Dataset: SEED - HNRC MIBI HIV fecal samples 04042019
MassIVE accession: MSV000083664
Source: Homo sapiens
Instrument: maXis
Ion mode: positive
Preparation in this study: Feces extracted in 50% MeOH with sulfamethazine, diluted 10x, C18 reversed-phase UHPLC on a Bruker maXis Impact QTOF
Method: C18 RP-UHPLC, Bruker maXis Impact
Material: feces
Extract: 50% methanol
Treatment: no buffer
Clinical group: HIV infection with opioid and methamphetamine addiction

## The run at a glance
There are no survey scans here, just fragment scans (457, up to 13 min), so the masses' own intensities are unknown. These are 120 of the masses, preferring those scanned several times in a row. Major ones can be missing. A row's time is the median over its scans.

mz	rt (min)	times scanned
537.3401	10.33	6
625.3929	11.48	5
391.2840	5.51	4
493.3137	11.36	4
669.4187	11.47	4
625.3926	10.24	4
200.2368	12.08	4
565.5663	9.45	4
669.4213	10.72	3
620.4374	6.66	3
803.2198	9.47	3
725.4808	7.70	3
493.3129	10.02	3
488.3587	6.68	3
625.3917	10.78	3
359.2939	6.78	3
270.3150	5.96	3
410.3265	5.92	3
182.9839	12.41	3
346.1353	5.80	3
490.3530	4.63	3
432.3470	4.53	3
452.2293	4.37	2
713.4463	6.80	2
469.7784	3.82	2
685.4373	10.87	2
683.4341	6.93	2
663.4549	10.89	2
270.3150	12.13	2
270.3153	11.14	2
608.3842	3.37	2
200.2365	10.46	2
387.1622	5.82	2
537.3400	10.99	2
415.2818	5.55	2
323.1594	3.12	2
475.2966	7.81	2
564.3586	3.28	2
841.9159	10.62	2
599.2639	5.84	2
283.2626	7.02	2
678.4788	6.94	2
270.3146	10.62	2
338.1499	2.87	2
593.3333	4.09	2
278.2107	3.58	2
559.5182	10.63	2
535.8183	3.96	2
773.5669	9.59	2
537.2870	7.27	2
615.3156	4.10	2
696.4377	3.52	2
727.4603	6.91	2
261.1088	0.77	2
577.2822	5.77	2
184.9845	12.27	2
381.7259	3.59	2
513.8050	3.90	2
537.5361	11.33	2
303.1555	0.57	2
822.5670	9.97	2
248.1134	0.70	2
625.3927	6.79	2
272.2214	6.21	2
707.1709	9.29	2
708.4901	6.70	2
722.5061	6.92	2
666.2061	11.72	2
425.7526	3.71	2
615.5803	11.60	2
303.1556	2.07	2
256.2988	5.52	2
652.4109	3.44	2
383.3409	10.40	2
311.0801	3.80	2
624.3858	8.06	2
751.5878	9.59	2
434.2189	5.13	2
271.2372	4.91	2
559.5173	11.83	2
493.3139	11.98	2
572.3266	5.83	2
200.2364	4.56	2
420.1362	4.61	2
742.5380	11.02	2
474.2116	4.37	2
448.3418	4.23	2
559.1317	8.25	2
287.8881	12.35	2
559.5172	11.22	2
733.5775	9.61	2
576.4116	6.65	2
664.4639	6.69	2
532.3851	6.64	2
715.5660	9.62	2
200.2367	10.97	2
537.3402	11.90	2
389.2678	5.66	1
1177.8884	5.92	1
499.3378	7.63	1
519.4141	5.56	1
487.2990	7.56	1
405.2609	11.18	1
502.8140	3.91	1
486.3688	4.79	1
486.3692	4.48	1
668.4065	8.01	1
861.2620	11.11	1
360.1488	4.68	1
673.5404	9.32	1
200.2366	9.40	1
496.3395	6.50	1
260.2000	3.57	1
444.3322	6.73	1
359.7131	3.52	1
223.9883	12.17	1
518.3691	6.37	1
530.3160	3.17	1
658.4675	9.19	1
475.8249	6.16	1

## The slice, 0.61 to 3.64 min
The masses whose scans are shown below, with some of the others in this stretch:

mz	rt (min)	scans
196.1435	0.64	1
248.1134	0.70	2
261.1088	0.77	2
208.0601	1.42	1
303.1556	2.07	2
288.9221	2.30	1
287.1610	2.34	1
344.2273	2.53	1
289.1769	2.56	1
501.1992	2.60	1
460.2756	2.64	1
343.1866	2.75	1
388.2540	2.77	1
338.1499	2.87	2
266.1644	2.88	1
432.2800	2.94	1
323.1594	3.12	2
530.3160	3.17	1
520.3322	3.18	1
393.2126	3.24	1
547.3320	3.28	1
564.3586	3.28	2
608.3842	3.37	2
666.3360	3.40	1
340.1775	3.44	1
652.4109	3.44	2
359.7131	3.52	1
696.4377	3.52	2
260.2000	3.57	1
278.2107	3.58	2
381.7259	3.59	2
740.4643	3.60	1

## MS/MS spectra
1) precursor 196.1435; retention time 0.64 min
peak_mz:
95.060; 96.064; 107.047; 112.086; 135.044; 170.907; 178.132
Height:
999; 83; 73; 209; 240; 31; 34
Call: Ion C10H18N3O+, likely [M+H]+ of C10H17N3O; structure open. (p = 0.98).
Assigned peaks:
  95.060 C5H7N2+ (C5H11NO lost)
  112.086 C5H10N3+ (C5H8O lost)

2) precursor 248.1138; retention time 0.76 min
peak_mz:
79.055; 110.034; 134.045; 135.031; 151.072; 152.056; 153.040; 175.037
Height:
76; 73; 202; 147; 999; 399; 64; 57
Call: Ion C11H14N5O2+, likely [M+H]+ of C11H13N5O2; structure open. Much of the strong signal is not assigned to this ion.

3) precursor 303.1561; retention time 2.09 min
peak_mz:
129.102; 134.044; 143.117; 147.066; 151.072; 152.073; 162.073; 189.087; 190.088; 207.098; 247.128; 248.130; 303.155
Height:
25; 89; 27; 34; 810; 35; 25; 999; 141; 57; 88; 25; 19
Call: Ion C14H19N6O2+, likely [M+H]+ of C14H18N6O2; structure open. (p = 0.80). Class: Nucleoside and nucleotide analogues.
Assigned peaks:
  134.044 C5H4N5+ (C9H15NO2 lost)
  189.087 C8H9N6+ (C6H10O2 lost)
  207.098 C8H11N6O+ (C6H8O lost)
  247.128 C11H15N6O+ (C3H4O lost)
  303.155 C14H19N6O2+ precursor

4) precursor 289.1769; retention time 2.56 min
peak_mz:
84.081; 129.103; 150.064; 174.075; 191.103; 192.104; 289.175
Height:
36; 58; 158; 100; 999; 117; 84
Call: Ion C14H21N6O+, likely [M+H]+ of C14H20N6O; structure open. (p = 0.93).
Assigned peaks:
  191.103 C8H11N6+ (C6H10O lost)
  289.175 C14H21N6O+ precursor
Chance of each structure for C14H20N6O [M+H]+:
  Nc1nc(NC2CC2)c2ncn(C3CCC(CO)C3)c2n1 0.46
  not listed 0.54

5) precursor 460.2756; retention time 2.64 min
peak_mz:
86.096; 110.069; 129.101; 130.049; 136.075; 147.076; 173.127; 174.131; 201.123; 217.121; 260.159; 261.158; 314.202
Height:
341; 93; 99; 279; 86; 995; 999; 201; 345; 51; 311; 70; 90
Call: Ion C20H38N5O7+, likely [M+H]+ of C20H37N5O7; structure open. (p = 0.98).
Assigned peaks:
  86.096 C5H12N+
  130.049 C5H8NO3+
  136.075 C8H10NO+
  147.076 C5H11N2O3+
  173.127 C8H17N2O2+
  201.123 C9H17N2O3+
  217.121 C14H17O2+
  260.159 C11H22N3O4+
  314.202 C10H28N5O6+ (C10H10O lost)

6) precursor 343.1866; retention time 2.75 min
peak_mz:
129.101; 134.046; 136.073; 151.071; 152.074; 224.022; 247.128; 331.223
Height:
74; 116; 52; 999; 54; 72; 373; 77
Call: Ion formula probably C17H23N6O2+. (p = 0.64).
Assigned peaks:
  129.101 C6H13N2O+
  134.046 C5H4N5+
  247.128 C11H15N6O+ (C6H8O lost)

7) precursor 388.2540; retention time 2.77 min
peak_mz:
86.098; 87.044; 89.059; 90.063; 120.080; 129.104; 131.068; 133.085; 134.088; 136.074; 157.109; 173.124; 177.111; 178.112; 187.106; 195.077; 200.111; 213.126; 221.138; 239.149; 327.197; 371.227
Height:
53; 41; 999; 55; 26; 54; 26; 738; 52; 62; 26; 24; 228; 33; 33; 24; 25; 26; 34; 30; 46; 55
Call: Likely Octaethylene glycol, OCCOCCOCCOCCOCCOCCOCCOCCO (C16H34O9, [M+NH4]+). (p = 0.88). Class: Organooxygen compounds.
Assigned peaks:
  87.044 C4H7O2+
  89.059 C4H9O2+ (*CCOCCO)
  133.085 C6H13O3+ (*CCOCCOCCO)
  177.111 C8H17O4+ (*CCOCCOCCOCCO)
  371.227 C16H35O9+ (NH3 lost)
Chance of each structure for C16H34O9 [M+NH4]+:
  Octaethylene glycol, OCCOCCOCCOCCOCCOCCOCCOCCO 0.88
  not listed 0.12

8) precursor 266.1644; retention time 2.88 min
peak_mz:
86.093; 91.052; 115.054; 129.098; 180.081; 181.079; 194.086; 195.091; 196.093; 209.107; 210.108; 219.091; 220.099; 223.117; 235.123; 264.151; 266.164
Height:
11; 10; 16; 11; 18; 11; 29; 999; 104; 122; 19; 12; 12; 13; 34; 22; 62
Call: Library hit: Mirtazapine; C17H19N3; [M+H]+; CN1CCN2c3ncccc3Cc3ccccc3C2C1.
Assigned peaks:
  115.054 C9H7+ (C8H13N3 lost)
  195.091 C13H11N2+ (C4H9N lost)
  209.107 C14H13N2+ (C3H7N lost)
  235.123 C16H15N2+ (CH5N lost)
  266.164 C17H20N3+ precursor

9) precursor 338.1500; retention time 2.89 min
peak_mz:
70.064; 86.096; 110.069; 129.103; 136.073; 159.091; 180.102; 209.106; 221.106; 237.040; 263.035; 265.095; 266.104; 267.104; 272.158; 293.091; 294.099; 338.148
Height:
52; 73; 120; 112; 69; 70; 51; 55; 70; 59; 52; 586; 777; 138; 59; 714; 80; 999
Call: Likely Zolpidem carboxylic acid, Cc1ccc2nc(-c3ccc(C(=O)O)cc3)c(CC(=O)N(C)C)n2c1 (C19H19N3O3, [M+H]+). (p = 0.84).
Assigned peaks:
  70.064 C4H8N+
  86.096 C5H12N+
  159.091 C10H11N2+ (C9H9NO3 lost)
  209.106 C14H13N2+ (C5H7NO3 lost)
  221.106 C15H13N2+ (C4H7NO3 lost)
  265.095 C16H13N2O2+ (*Cc1c(-c2ccc(C(=O)O)cc2)nc2ccc(C)cn12)
  266.104 C16H14N2O2+•
  293.091 C17H13N2O3+ (C2H7N lost)
  294.099 C17H14N2O3+•
  338.148 C19H20N3O3+ precursor
Chance of each structure for C19H19N3O3 [M+H]+:
  Zolpidem carboxylic acid, Cc1ccc2nc(-c3ccc(C(=O)O)cc3)c(CC(=O)N(C)C)n2c1 0.84
  Cc1ccc(-c2nc3ccc(C(=O)O)cn3c2CC(=O)N(C)C)cc1 0.09
  not listed 0.07

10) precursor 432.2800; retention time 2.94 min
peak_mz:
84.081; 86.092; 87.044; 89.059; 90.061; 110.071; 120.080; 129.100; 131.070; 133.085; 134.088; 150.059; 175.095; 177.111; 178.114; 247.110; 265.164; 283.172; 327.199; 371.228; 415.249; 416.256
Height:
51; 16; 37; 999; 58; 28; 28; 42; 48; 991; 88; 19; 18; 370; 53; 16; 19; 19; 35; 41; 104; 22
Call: Likely Nonaethylene glycol, OCCOCCOCCOCCOCCOCCOCCOCCOCCO (C18H38O10, [M+NH4]+). (p = 0.87). Class: Organooxygen compounds.
Assigned peaks:
  89.059 C4H9O2+ (*CCOCCO)
  131.070 C6H11O3+
  133.085 C6H13O3+ (*CCOCCOCCO)
  177.111 C8H17O4+ (*CCOCCOCCOCCO)
Chance of each structure for C18H38O10 [M+NH4]+:
  Nonaethylene glycol, OCCOCCOCCOCCOCCOCCOCCOCCOCCO 0.87
  not listed 0.13

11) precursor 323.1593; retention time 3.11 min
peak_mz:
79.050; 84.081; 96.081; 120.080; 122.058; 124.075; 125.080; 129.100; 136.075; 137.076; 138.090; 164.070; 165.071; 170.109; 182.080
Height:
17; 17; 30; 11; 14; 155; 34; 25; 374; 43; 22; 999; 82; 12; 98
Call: Ion formula probably C16H23N2O5+. (p = 0.51).
Assigned peaks:
  124.075 C7H10NO+ (C9H13NO4 lost)
  136.075 C8H10NO+ (C8H13NO4 lost)
  164.070 C9H10NO2+ (C7H13NO3 lost)
  182.080 C9H12NO3+ (C7H11NO2 lost)

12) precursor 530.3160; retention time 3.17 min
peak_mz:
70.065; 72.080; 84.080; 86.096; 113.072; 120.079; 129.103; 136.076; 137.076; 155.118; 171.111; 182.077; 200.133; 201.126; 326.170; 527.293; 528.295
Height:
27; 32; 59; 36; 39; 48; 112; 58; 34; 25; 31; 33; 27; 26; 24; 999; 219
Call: Small ions: 136.076 C8H10NO+, 84.080 C5H10N+.

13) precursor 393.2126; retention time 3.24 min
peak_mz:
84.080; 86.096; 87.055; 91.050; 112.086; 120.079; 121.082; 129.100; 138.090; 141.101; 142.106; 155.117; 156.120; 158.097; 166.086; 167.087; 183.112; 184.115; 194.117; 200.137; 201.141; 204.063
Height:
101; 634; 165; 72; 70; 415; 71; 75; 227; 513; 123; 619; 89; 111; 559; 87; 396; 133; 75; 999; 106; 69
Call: The ion is C19H29N4O5+. (p = 0.97). Class: Polypeptides. This scan alone may not settle the call.
Assigned peaks:
  84.080 C5H10N+
  86.096 C5H12N+
  87.055 C3H7N2O+
  91.050 C2H7N2O2+
  112.086 C5H10N3+
  138.090 C8H12NO+
  141.101 C7H13N2O+
  155.117 C8H15N2O+
  166.086 C9H12NO2+
  183.112 C9H15N2O2+
  194.117 C11H16NO2+ (C8H13N3O3 lost)

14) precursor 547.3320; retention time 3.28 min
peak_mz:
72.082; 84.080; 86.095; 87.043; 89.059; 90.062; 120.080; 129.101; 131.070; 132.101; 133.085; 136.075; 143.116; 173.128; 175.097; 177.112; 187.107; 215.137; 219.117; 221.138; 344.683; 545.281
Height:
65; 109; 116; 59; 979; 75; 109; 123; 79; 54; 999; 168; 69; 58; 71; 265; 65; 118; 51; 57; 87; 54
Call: Small ions: 136.075 C8H10NO+, 132.101 C6H14NO2+, 131.070 C6H11O3+, 120.080 C8H10N+, 89.059 C4H9O2+, 87.043 C4H7O2+, 84.080 C5H10N+. Often a marker: 136.075 (tyrosine immonium), 89.059 (polyethylene glycol unit); isomers are possible.

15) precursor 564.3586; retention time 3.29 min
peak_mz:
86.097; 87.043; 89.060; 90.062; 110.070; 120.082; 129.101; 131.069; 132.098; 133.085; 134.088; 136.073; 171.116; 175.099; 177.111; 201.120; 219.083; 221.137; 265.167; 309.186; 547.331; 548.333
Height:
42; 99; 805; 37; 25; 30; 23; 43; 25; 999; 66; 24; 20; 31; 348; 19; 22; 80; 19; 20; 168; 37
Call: Tentative: dodecaethylene glycol (C24H50O13, [M+NH4]+), OCCOCCOCCOCCOCCOCCOCCOCCOCCOCCOCCOCCO, or a close isomer.
Assigned peaks:
  87.043 C4H7O2+
  89.060 C4H9O2+
  131.069 C6H11O3+
  133.085 C6H13O3+
  177.111 C8H17O4+
  221.137 C10H21O5+
  547.331 C24H51O13+ (NH3 lost)

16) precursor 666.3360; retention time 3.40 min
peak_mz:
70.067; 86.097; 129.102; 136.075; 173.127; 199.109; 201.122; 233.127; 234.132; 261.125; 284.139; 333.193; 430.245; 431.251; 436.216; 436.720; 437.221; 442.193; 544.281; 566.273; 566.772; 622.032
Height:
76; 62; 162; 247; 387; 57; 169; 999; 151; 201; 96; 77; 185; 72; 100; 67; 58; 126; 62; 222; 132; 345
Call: Small ions: 136.075 C8H10NO+, 129.102 C6H13N2O+. Often a marker: 136.075 (tyrosine immonium); isomers are possible.

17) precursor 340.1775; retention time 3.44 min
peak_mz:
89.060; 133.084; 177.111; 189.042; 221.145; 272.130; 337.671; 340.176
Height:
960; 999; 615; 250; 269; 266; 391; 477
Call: Ion formula probably C14H30NO6S+. This scan alone may not settle the call. (p = 0.71).
Assigned peaks:
  89.060 C4H9O2+
  133.084 C6H13O3+
  177.111 C8H17O4+ (C6H13NO2S lost)
  272.130 C13H22NO3S+
  340.176 C14H30NO6S+ precursor

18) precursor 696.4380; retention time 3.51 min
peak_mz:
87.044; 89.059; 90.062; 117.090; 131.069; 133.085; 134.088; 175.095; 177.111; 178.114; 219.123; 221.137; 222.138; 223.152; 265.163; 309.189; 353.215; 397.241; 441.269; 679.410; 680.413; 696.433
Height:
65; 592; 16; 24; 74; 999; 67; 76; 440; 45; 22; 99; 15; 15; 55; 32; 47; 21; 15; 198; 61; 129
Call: Likely HO-PEG15-OH, OCCOCCOCCOCCOCCOCCOCCOCCOCCOCCOCCOCCOCCOCCOCCO (C30H62O16, [M+NH4]+). (p = 0.76).
Assigned peaks:
  87.044 C4H7O2+
  89.059 C4H9O2+ (*CCOCCO)
  131.069 C6H11O3+
  133.085 C6H13O3+ (*CCOCCOCCO)
  175.095 C8H15O4+
  177.111 C8H17O4+ (*CCOCCOCCOCCO)
  221.137 C10H21O5+ (*CCOCCOCCOCCOCCO)
  265.163 C12H25O6+ (*CCOCCOCCOCCOCCOCCO)
  353.215 C16H33O8+ (*CCOCCOCCOCCOCCOCCOCCOCCO)
  679.410 C30H63O16+ (NH3 lost)
  696.433 C30H66NO16+ precursor
Chance of each structure for C30H62O16 [M+NH4]+:
  HO-PEG15-OH, OCCOCCOCCOCCOCCOCCOCCOCCOCCOCCOCCOCCOCCOCCOCCO 0.76
  not listed 0.24

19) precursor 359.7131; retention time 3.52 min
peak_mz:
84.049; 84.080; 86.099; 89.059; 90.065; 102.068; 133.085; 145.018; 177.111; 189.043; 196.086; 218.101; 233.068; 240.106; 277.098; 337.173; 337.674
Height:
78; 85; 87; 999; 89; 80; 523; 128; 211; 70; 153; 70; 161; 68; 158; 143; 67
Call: Small ions: 89.059 C4H9O2+, 84.080 C5H10N+. Often a marker: 89.059 (polyethylene glycol unit); isomers are possible.

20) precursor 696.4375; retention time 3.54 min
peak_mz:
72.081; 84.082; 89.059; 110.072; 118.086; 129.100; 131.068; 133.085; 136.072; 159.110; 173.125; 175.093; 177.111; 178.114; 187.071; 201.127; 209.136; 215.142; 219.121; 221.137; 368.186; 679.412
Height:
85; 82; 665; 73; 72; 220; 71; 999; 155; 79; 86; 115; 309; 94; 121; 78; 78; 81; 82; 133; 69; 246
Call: Likely HO-PEG15-OH, OCCOCCOCCOCCOCCOCCOCCOCCOCCOCCOCCOCCOCCOCCOCCO (C30H62O16, [M+NH4]+). (p = 0.85).
Assigned peaks:
  89.059 C4H9O2+ (*CCOCCO)
  133.085 C6H13O3+ (*CCOCCOCCO)
  177.111 C8H17O4+ (*CCOCCOCCOCCO)
  201.127 C14H17O+
  215.142 C15H19O+
  219.121 C10H19O5+
  221.137 C10H21O5+ (*CCOCCOCCOCCOCCO)
Chance of each structure for C30H62O16 [M+NH4]+:
  HO-PEG15-OH, OCCOCCOCCOCCOCCOCCOCCOCCOCCOCCOCCOCCOCCOCCOCCO 0.85
  not listed 0.15

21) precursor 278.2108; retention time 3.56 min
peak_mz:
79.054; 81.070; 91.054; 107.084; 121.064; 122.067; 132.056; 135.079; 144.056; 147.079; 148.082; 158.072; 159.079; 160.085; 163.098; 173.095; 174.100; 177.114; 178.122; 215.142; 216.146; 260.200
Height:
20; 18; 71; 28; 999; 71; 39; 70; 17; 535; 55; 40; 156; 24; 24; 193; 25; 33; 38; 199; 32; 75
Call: Neutral formula C17H27NO2 ([M+H]+); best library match Venlafaxine, SMILES c1cc(OC)ccc1C(CN(C)C)C1(O)CCCCC1.
Assigned peaks:
  121.064 C8H9O+ (C9H19NO lost)
  135.079 C9H11O+ (C8H17NO lost)
  147.079 C10H11O+ (C7H17NO lost)
  178.122 C11H16NO+ (*C(CN(C)C)c1ccc(OC)cc1)
  215.142 C15H19O+
  260.200 C17H26NO+ (H2O lost)

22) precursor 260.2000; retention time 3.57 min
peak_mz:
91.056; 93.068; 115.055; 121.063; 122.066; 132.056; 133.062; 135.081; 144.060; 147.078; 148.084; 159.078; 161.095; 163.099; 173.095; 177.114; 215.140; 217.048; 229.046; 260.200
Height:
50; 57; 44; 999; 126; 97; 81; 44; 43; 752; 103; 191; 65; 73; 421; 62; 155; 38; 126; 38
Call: Elutes with scan 21, and together they fit one molecule, C17H27NO2, as [M+H]+ there and [M+H-H2O]+ here. So this ion is probably C17H26NO+.

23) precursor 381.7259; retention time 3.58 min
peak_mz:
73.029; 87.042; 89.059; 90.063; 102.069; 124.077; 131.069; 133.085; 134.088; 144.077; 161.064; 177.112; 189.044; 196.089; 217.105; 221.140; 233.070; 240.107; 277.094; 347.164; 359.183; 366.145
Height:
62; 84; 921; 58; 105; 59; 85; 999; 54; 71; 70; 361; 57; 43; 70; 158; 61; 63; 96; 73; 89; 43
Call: Small ions: 133.085 C6H13O3+, 89.059 C4H9O2+. Often a marker: 133.085 (polyethylene glycol unit), 89.059 (polyethylene glycol unit); isomers are possible.

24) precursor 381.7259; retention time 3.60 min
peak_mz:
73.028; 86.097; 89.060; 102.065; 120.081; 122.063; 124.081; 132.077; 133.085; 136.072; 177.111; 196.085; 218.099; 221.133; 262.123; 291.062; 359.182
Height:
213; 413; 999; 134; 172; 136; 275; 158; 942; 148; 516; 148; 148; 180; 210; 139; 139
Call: Small ions: 133.085 C6H13O3+, 120.081 C8H10N+, 73.028 C3H5O2+. Often a marker: 133.085 (polyethylene glycol unit), 120.081 (phenylalanine immonium); isomers are possible.

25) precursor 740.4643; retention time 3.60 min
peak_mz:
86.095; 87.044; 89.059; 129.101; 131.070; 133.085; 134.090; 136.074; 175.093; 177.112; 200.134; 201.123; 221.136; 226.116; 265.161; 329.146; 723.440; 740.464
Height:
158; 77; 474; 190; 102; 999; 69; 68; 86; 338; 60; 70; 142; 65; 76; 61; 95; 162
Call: [M+NH4]+ of C32H66O17; best candidate, uncertain: HO-PEG16-OH, OCCOCCOCCOCCOCCOCCOCCOCCOCCOCCOCCOCCOCCOCCOCCOCCO. (p = 0.58).
Assigned peaks:
  87.044 C4H7O2+
  89.059 C4H9O2+
  131.070 C6H11O3+
  133.085 C6H13O3+
  177.112 C8H17O4+
  221.136 C10H21O5+
  740.464 C32H70NO17+ precursor
Chance of each structure for C32H66O17 [M+NH4]+:
  HO-PEG16-OH, OCCOCCOCCOCCOCCOCCOCCOCCOCCOCCOCCOCCOCCOCCOCCOCCO 0.58
  not listed 0.42

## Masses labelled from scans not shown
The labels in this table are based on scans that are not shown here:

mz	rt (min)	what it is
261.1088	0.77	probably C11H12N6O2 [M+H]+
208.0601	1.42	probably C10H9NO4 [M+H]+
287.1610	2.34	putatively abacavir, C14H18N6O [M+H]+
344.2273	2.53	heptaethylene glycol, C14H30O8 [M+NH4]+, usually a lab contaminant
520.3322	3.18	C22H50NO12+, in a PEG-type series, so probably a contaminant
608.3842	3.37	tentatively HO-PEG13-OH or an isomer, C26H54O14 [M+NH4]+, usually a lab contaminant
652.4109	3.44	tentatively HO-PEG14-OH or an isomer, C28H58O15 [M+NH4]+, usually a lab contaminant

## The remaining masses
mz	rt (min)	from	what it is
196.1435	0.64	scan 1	probably C10H17N3O [M+H]+
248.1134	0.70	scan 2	probably C11H13N5O2 [M+H]+ (the spectrum may be mixed)
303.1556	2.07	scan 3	probably C14H18N6O2 [M+H]+
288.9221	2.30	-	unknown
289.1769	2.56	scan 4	probably C14H20N6O [M+H]+
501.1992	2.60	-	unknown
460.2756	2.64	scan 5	probably C20H37N5O7 [M+H]+
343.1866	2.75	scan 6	tentatively C17H23N6O2+
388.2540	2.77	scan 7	likely Octaethylene glycol, C16H34O9 [M+NH4]+, usually a lab contaminant
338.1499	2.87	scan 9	likely Zolpidem carboxylic acid, C19H19N3O3 [M+H]+
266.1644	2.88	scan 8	putatively Mirtazapine, C17H19N3 [M+H]+
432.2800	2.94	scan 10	likely Nonaethylene glycol, C18H38O10 [M+NH4]+, usually a lab contaminant
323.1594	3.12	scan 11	tentatively C16H23N2O5+
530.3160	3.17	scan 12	unknown
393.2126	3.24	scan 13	probably C19H29N4O5+
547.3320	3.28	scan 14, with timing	probably [M+H]+ of the molecule that gives 564.3586 (tentatively dodecaethylene glycol or an isomer), usually a lab contaminant
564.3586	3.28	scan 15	tentatively dodecaethylene glycol or an isomer, C24H50O13 [M+NH4]+, usually a lab contaminant
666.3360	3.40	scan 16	unknown
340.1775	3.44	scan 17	tentatively C14H30NO6S+
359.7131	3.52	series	likely a PEG-type polymer or detergent, in a series 44.026 Da apart in neutral mass
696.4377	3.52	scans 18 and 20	likely HO-PEG15-OH, C30H62O16 [M+NH4]+, usually a lab contaminant
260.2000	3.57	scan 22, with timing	probably [M+H-H2O]+ of the molecule that gives 278.2107 (putatively Venlafaxine)
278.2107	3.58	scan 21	putatively Venlafaxine, C17H27NO2 [M+H]+
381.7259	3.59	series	likely a PEG-type polymer or detergent, in a series 44.026 Da apart in neutral mass
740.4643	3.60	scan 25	tentatively HO-PEG16-OH, C32H66O17 [M+NH4]+, usually a lab contaminant

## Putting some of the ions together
- At 3.28 min, 2 masses probably come from one molecule, tentatively dodecaethylene glycol or an isomer (C24H50O13), usually a lab contaminant: 564.3586 [M+NH4]+ and 547.3320 [M+H]+.
- At 3.58 min, 2 masses probably come from one molecule, putatively Venlafaxine (C17H27NO2): 278.2107 [M+H]+ and 260.2000 [M+H-H2O]+.